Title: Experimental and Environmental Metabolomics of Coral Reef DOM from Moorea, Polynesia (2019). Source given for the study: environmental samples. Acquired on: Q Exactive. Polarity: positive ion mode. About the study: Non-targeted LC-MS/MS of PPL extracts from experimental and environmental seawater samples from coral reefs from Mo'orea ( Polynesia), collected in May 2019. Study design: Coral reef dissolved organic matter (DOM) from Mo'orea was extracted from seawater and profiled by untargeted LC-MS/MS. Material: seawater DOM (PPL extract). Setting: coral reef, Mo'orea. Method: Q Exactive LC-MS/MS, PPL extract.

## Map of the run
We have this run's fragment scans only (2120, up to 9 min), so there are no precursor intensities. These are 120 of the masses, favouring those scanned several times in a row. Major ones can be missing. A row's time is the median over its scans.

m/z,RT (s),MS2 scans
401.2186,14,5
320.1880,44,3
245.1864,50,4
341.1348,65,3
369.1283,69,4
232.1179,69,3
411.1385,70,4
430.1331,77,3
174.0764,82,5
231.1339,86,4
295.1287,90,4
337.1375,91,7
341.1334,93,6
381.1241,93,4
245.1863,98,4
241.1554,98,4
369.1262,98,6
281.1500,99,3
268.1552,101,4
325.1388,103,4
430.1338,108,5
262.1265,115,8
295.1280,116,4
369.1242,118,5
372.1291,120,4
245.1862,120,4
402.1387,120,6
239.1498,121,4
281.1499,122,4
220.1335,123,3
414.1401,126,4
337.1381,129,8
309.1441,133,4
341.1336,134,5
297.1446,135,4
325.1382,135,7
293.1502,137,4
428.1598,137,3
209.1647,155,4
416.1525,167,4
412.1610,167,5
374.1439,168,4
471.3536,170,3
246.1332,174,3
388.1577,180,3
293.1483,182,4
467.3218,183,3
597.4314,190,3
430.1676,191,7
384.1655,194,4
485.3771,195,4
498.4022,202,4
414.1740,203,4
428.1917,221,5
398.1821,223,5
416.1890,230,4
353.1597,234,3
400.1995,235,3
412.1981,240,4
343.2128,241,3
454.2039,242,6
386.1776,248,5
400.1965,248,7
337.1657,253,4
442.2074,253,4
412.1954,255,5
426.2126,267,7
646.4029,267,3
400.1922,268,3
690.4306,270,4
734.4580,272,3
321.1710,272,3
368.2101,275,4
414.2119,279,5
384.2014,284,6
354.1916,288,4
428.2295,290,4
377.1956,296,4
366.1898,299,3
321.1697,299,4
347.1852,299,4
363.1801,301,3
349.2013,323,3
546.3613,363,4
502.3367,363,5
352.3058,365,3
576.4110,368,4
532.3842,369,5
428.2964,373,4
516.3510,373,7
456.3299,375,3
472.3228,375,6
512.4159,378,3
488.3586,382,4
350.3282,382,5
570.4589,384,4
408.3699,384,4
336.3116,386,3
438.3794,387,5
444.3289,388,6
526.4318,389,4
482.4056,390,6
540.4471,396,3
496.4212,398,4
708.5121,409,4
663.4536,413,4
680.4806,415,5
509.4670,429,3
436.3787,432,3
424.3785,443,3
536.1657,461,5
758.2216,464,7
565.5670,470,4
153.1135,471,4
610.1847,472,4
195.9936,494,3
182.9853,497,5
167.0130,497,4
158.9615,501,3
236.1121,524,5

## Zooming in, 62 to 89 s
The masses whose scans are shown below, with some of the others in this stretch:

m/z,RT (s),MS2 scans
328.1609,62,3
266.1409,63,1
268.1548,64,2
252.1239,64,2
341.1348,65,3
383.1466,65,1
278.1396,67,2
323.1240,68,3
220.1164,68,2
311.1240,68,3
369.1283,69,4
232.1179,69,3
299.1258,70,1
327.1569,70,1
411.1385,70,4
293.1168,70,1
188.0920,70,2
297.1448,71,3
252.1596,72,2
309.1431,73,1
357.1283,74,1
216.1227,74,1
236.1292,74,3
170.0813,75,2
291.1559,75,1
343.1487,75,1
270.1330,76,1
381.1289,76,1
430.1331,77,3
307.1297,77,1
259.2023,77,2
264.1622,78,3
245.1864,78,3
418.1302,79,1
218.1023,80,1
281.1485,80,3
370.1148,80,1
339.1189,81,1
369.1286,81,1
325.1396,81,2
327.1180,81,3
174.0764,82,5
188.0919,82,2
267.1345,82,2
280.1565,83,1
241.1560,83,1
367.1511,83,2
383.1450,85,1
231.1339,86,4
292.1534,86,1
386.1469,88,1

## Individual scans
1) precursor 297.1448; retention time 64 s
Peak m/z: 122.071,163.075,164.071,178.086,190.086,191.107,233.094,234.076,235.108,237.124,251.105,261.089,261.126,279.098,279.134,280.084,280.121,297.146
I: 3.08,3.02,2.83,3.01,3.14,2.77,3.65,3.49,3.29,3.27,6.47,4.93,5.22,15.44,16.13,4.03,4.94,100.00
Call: Tentative composition C14H21N2O5+. This scan alone may not settle the call. Confidence 0.75.
Annotated peaks:
163.075 = C10H11O2+
164.071 = C9H10NO2+
178.086 = C10H12NO2+
190.086 = C11H12NO2+
191.107 = C12H15O2+
234.076 = C12H12NO4+
235.108 = C12H15N2O3+ loss of C2H6O2
237.124 = C12H17N2O3+ loss of C2H4O2
279.134 = C14H19N2O4+ loss of H2O
297.146 = C14H21N2O5+ precursor

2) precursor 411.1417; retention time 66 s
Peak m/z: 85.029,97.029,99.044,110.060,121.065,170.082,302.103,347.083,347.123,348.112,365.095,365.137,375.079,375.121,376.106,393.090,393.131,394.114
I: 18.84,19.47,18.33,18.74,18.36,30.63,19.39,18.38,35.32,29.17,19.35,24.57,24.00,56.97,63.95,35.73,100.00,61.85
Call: Neutral losses: NH3 to 394.114, H2O to 393.131, 2 H2O to 375.121, CH2O2 to 365.137. By mass alone: 170.082 C8H12NO3+, 121.065 C8H9O+, 110.060 C6H8NO+, 99.044 C5H7O2+, 97.029 C5H5O2+, 85.029 C4H5O2+.

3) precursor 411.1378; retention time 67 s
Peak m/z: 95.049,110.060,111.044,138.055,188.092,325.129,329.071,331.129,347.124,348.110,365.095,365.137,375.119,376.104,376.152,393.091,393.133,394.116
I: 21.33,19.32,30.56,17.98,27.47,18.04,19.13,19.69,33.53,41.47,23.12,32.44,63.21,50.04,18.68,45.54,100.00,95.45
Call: Neutral losses: C2H6O to 365.095. By mass alone: 110.060 C6H8NO+, 95.049 C6H7O+.

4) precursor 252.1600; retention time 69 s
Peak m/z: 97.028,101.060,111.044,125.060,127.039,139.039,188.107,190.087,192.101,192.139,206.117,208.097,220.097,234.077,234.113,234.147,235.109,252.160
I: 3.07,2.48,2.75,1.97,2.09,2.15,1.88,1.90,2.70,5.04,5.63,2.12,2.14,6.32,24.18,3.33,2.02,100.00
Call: Tentative composition C14H22NO3+.

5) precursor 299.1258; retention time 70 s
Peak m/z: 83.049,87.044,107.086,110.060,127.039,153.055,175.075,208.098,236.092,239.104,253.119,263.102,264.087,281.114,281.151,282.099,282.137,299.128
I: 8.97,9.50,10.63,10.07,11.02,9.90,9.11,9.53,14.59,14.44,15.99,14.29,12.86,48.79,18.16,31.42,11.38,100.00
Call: Neutral losses: NH3 to 282.099, C2H4O2 to 239.104. By mass alone: 153.055 C8H9O3+, 127.039 C6H7O3+, 107.086 C8H11+, 87.044 C4H7O2+, 83.049 C5H7O+.

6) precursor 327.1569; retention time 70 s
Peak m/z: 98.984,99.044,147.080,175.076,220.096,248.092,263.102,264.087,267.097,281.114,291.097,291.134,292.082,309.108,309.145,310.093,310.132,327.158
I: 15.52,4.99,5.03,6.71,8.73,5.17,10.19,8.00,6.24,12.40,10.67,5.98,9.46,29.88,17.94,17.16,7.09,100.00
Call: Tentative composition C18H24NaO4+. The call may need more than this one scan.

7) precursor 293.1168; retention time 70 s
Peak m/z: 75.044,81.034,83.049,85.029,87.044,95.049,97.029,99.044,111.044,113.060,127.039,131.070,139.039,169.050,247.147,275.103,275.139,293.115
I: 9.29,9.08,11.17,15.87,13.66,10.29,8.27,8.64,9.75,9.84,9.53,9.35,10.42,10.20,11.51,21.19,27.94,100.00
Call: By mass alone: 131.070 C6H11O3+, 127.039 C6H7O3+, 111.044 C6H7O2+, 99.044 C5H7O2+, 97.029 C5H5O2+, 95.049 C6H7O+, 87.044 C4H7O2+, 85.029 C4H5O2+, 83.049 C5H7O+, 81.034 C5H5O+, 75.044 C3H7O2+.

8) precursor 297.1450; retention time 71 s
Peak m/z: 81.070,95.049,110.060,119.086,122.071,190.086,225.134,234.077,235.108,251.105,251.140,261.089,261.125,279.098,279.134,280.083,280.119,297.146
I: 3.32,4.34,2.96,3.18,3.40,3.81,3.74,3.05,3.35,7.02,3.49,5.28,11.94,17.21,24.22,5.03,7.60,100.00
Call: Tentative composition C14H21N2O5+. Confidence 0.76.
Annotated peaks:
81.070 = C6H9+
95.049 = C6H7O+
110.060 = C6H8NO+
119.086 = C9H11+
190.086 = C11H12NO2+
234.077 = C12H12NO4+
235.108 = C12H15N2O3+ loss of C2H6O2
251.140 = C13H19N2O3+ loss of CH2O2
279.134 = C14H19N2O4+ loss of H2O
280.119 = C14H18NO5+ loss of NH3
297.146 = C14H21N2O5+ precursor

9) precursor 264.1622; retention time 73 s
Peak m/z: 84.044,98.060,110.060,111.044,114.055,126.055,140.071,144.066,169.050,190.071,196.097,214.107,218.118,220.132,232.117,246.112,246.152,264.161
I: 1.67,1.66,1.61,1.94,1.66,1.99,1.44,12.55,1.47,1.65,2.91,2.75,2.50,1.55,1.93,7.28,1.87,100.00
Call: Tentative composition C15H22NO3+. Confidence 0.72.
Annotated peaks:
84.044 = C4H6NO+
98.060 = C5H8NO+
110.060 = C6H8NO+
111.044 = C6H7O2+
114.055 = C5H8NO2+
126.055 = C6H8NO2+
140.071 = C7H10NO2+
144.066 = C6H10NO3+
196.097 = C10H14NO3+ loss of C5H8
218.118 = C13H16NO2+ loss of C2H6O
264.161 = C15H22NO3+ precursor

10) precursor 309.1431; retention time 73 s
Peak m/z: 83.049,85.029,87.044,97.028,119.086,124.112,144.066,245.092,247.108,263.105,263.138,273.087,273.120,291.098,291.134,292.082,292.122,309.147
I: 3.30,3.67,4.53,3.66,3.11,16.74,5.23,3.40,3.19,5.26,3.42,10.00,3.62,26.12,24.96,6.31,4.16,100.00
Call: Neutral losses: CH2O2 to 263.138. By mass alone: 144.066 C6H10NO3+, 124.112 C8H14N+, 119.086 C9H11+, 97.028 C5H5O2+, 87.044 C4H7O2+, 85.029 C4H5O2+, 83.049 C5H7O+.

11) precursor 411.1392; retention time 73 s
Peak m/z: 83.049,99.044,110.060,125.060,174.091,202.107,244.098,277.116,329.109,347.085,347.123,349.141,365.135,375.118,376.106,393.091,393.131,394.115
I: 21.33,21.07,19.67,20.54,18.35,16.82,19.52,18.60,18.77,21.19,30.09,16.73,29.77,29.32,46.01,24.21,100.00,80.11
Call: Neutral losses: 2 H2O to 375.118, CH2O2 to 365.135, CH2O2 + H2O to 347.123. By mass alone: 125.060 C7H9O2+, 110.060 C6H8NO+, 99.044 C5H7O2+, 83.049 C5H7O+.

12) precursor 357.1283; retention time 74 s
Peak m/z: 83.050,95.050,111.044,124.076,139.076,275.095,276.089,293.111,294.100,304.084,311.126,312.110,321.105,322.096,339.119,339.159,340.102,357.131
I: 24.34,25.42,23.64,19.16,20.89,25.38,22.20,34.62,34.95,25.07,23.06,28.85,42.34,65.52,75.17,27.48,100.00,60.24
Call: Neutral losses: NH3 to 340.102, CH2O2 + H2O to 293.111. By mass alone: 124.076 C7H10NO+, 111.044 C6H7O2+, 95.050 C6H7O+, 83.050 C5H7O+.

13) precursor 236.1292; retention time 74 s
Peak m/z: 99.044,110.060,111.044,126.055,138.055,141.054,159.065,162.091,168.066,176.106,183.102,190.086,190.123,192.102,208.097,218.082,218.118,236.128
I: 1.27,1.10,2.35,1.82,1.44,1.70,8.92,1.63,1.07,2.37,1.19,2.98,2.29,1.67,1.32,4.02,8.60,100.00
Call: Likely formula C13H17NO3 ([M+H]+, ion C13H18NO3+). Confidence 0.87.
Annotated peaks:
99.044 = C5H7O2+
110.060 = C6H8NO+
111.044 = C6H7O2+
126.055 = C6H8NO2+
138.055 = C7H8NO2+ loss of C6H10O
141.054 = C7H9O3+ loss of C6H9N
162.091 = C10H12NO+ loss of C3H6O2
168.066 = C8H10NO3+ loss of C5H8
183.102 = C10H15O3+ loss of C3H3N
190.086 = C11H12NO2+ loss of C2H6O
190.123 = C12H16NO+ loss of CH2O2
192.102 = C11H14NO2+ loss of C2H4O
208.097 = C11H14NO3+ loss of C2H4
218.118 = C13H16NO2+ loss of H2O
236.128 = C13H18NO3+ precursor

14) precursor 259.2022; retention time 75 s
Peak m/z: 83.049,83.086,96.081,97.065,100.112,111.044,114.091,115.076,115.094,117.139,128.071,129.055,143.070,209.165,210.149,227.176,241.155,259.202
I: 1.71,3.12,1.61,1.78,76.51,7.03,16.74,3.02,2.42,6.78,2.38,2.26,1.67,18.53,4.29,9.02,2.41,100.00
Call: Tentatively 7-(6-aminohexylamino)-7-oxoheptanoic acid, NCCCCCCNC(=O)CCCCCC(=O)O or a related isomer (C13H26N2O3, [M+H]+). Confidence 0.52. Likely class: Fatty Acyls.
Annotated peaks:
83.086 = C6H11+
100.112 = C6H14N+
111.044 = C6H7O2+
114.091 = C6H12NO+
117.139 = C6H17N2+
209.165 = C12H21N2O+
210.149 = C12H20NO2+
227.176 = C12H23N2O2+ loss of CH4O
259.202 = C13H27N2O3+ precursor

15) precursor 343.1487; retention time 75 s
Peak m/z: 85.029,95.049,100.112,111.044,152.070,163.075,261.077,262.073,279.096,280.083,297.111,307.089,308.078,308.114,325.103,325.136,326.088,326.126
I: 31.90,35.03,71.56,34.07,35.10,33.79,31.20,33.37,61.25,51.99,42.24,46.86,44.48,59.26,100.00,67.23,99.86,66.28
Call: Tentative composition C15H23N2O7+. This ion alone may not settle the call. Confidence 0.50.
Annotated peaks:
85.029 = C4H5O2+
95.049 = C6H7O+
100.112 = C6H14N+
111.044 = C6H7O2+
152.070 = C8H10NO2+
163.075 = C10H11O2+
261.077 = C14H13O5+
280.083 = C13H14NO6+
308.114 = C15H18NO6+ loss of H2O + NH3

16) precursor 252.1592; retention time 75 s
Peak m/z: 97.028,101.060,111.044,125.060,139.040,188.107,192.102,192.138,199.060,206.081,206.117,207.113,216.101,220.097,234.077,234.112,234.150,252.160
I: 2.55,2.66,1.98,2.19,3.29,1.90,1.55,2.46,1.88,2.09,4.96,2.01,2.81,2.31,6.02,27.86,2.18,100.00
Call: Tentative composition C14H22NO3+. This ion alone may not settle the call.

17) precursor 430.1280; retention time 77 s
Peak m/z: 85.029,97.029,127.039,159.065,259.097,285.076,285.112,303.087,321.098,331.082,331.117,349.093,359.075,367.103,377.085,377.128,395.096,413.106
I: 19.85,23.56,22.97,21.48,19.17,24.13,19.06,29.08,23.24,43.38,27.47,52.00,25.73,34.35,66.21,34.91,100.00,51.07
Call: Likely metal adduct ion. Confidence 0.70.

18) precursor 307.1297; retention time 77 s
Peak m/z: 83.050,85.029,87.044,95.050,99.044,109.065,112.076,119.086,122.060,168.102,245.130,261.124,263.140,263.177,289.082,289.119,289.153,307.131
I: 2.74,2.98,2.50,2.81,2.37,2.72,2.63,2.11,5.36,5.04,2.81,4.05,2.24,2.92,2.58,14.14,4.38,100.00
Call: Neutral losses: H2O to 289.119, CO2 to 263.140, CH2O2 to 261.124. Ranked ion formulas (unconfirmed): C15H19N2O5+ 0.71. Top candidate: [M+H]+ of C15H18N2O5. Under C15H19N2O5+: assigned product ions: 289.119 C15H17N2O4+, 263.140 C14H19N2O3+, 261.124 C14H17N2O3+, 168.102 C9H14NO2+, 122.060 C7H8NO+, 119.086 C9H11+, 112.076 C6H10NO+, 109.065 C7H9O+, 99.044 C5H7O2+, 95.050 C6H7O+, 87.044 C4H7O2+, 85.029 C4H5O2+, 83.050 C5H7O+.

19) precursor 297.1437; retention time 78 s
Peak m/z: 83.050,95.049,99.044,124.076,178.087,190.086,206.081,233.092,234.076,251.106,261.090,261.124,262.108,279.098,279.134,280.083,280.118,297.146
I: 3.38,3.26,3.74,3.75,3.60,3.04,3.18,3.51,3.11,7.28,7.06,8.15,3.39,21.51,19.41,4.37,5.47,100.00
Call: Tentative composition C14H21N2O5+. Confidence 0.76.
Annotated peaks:
83.050 = C5H7O+
95.049 = C6H7O+
99.044 = C5H7O2+
124.076 = C7H10NO+
178.087 = C10H12NO2+
190.086 = C11H12NO2+
206.081 = C11H12NO3+ loss of C3H9NO2
233.092 = C12H13N2O3+
234.076 = C12H12NO4+
261.124 = C14H17N2O3+ loss of 2 H2O
262.108 = C14H16NO4+ loss of H2O + NH3
279.134 = C14H19N2O4+ loss of H2O
280.118 = C14H18NO5+ loss of NH3
297.146 = C14H21N2O5+ precursor

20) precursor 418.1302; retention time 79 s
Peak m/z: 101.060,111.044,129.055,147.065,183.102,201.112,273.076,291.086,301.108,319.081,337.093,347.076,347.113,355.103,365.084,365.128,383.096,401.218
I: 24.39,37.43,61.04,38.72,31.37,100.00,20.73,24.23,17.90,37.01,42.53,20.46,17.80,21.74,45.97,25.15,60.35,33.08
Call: By mass alone: 129.055 C6H9O3+, 111.044 C6H7O2+.

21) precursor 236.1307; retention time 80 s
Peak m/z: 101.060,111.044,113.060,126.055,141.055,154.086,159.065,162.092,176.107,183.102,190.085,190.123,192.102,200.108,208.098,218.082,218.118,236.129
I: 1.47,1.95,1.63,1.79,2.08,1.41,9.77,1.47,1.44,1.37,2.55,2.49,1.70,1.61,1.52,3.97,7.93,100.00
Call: By mass alone: 101.060 C5H9O2+.

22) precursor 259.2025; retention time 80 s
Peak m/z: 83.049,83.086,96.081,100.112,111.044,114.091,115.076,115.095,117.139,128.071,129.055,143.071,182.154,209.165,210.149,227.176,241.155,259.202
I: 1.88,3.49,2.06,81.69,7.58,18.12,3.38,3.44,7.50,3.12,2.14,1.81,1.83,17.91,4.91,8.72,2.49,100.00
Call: Tentatively 7-(6-aminohexylamino)-7-oxoheptanoic acid, NCCCCCCNC(=O)CCCCCC(=O)O or a related isomer (C13H26N2O3, [M+H]+). Confidence 0.52. Likely class: Fatty Acyls.
Annotated peaks:
83.086 = C6H11+
100.112 = C6H14N+
111.044 = C6H7O2+
114.091 = C6H12NO+
115.076 = C6H11O2+
117.139 = C6H17N2+
209.165 = C12H21N2O+
210.149 = C12H20NO2+
227.176 = C12H23N2O2+ loss of CH4O
259.202 = C13H27N2O3+ precursor

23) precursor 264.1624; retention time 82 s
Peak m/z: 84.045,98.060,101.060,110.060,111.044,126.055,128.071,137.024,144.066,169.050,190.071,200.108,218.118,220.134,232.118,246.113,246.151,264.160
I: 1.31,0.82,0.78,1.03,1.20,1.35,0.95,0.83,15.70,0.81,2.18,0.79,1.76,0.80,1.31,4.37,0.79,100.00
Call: Tentative composition C15H22NO3+. Confidence 0.72.
Annotated peaks:
84.045 = C4H6NO+
98.060 = C5H8NO+
101.060 = C5H9O2+
110.060 = C6H8NO+
111.044 = C6H7O2+
126.055 = C6H8NO2+
128.071 = C6H10NO2+
137.024 = C7H5O3+
144.066 = C6H10NO3+
200.108 = C13H14NO+
218.118 = C13H16NO2+ loss of C2H6O
220.134 = C13H18NO2+ loss of C2H4O
264.160 = C15H22NO3+ precursor

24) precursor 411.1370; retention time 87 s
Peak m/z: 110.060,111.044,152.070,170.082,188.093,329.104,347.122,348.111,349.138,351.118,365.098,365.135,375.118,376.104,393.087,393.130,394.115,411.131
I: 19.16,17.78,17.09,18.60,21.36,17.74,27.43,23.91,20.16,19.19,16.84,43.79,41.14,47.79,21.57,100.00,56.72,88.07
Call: Neutral losses: CH2O2 + H2O to 347.122. By mass alone: 170.082 C8H12NO3+, 111.044 C6H7O2+, 110.060 C6H8NO+.

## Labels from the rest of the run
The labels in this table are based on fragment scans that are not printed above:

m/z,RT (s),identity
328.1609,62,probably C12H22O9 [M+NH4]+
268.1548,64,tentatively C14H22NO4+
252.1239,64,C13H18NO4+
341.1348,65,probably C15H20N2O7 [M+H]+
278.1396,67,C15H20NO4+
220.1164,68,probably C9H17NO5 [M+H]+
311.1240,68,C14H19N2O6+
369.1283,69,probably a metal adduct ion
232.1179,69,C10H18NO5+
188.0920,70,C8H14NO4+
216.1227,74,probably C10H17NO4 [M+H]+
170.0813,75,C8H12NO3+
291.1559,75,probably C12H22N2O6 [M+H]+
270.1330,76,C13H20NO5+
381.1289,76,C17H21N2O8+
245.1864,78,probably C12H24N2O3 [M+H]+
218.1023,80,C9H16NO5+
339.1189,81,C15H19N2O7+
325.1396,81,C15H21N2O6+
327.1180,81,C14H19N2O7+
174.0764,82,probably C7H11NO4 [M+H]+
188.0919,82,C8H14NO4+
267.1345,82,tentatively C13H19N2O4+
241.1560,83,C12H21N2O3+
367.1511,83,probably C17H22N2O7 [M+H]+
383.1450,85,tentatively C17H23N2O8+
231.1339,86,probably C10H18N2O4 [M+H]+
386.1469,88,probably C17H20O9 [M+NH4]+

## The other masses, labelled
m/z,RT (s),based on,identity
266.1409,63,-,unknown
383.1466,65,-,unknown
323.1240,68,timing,probably [M+H-H2O]+ of the molecule that gives 341.1348 (C15H20N2O7)
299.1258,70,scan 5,unknown
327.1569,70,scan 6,tentatively C18H24NaO4+
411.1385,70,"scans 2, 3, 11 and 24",unknown
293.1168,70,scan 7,unknown
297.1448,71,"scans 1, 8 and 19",tentatively C14H21N2O5+
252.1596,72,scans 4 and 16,tentatively C14H22NO3+
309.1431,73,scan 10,unknown
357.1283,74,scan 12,unknown
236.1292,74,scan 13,probably C13H17NO3 [M+H]+
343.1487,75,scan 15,tentatively C15H23N2O7+
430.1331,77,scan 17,probably a metal adduct ion
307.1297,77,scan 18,unknown
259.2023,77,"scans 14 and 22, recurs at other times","tentatively 7-(6-aminohexylamino)-7-oxoheptanoic acid or an isomer, C13H26N2O3 [M+H]+, usually a lab contaminant (perhaps background, or a peak's tail)"
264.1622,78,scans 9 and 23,tentatively C15H22NO3+
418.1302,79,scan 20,unknown
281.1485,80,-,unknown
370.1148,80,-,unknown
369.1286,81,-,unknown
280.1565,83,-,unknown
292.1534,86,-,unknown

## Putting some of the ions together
- At 65 s, 2 masses probably come from one molecule, C15H20N2O7: 341.1348 [M+H]+ and 323.1240 [M+H-H2O]+.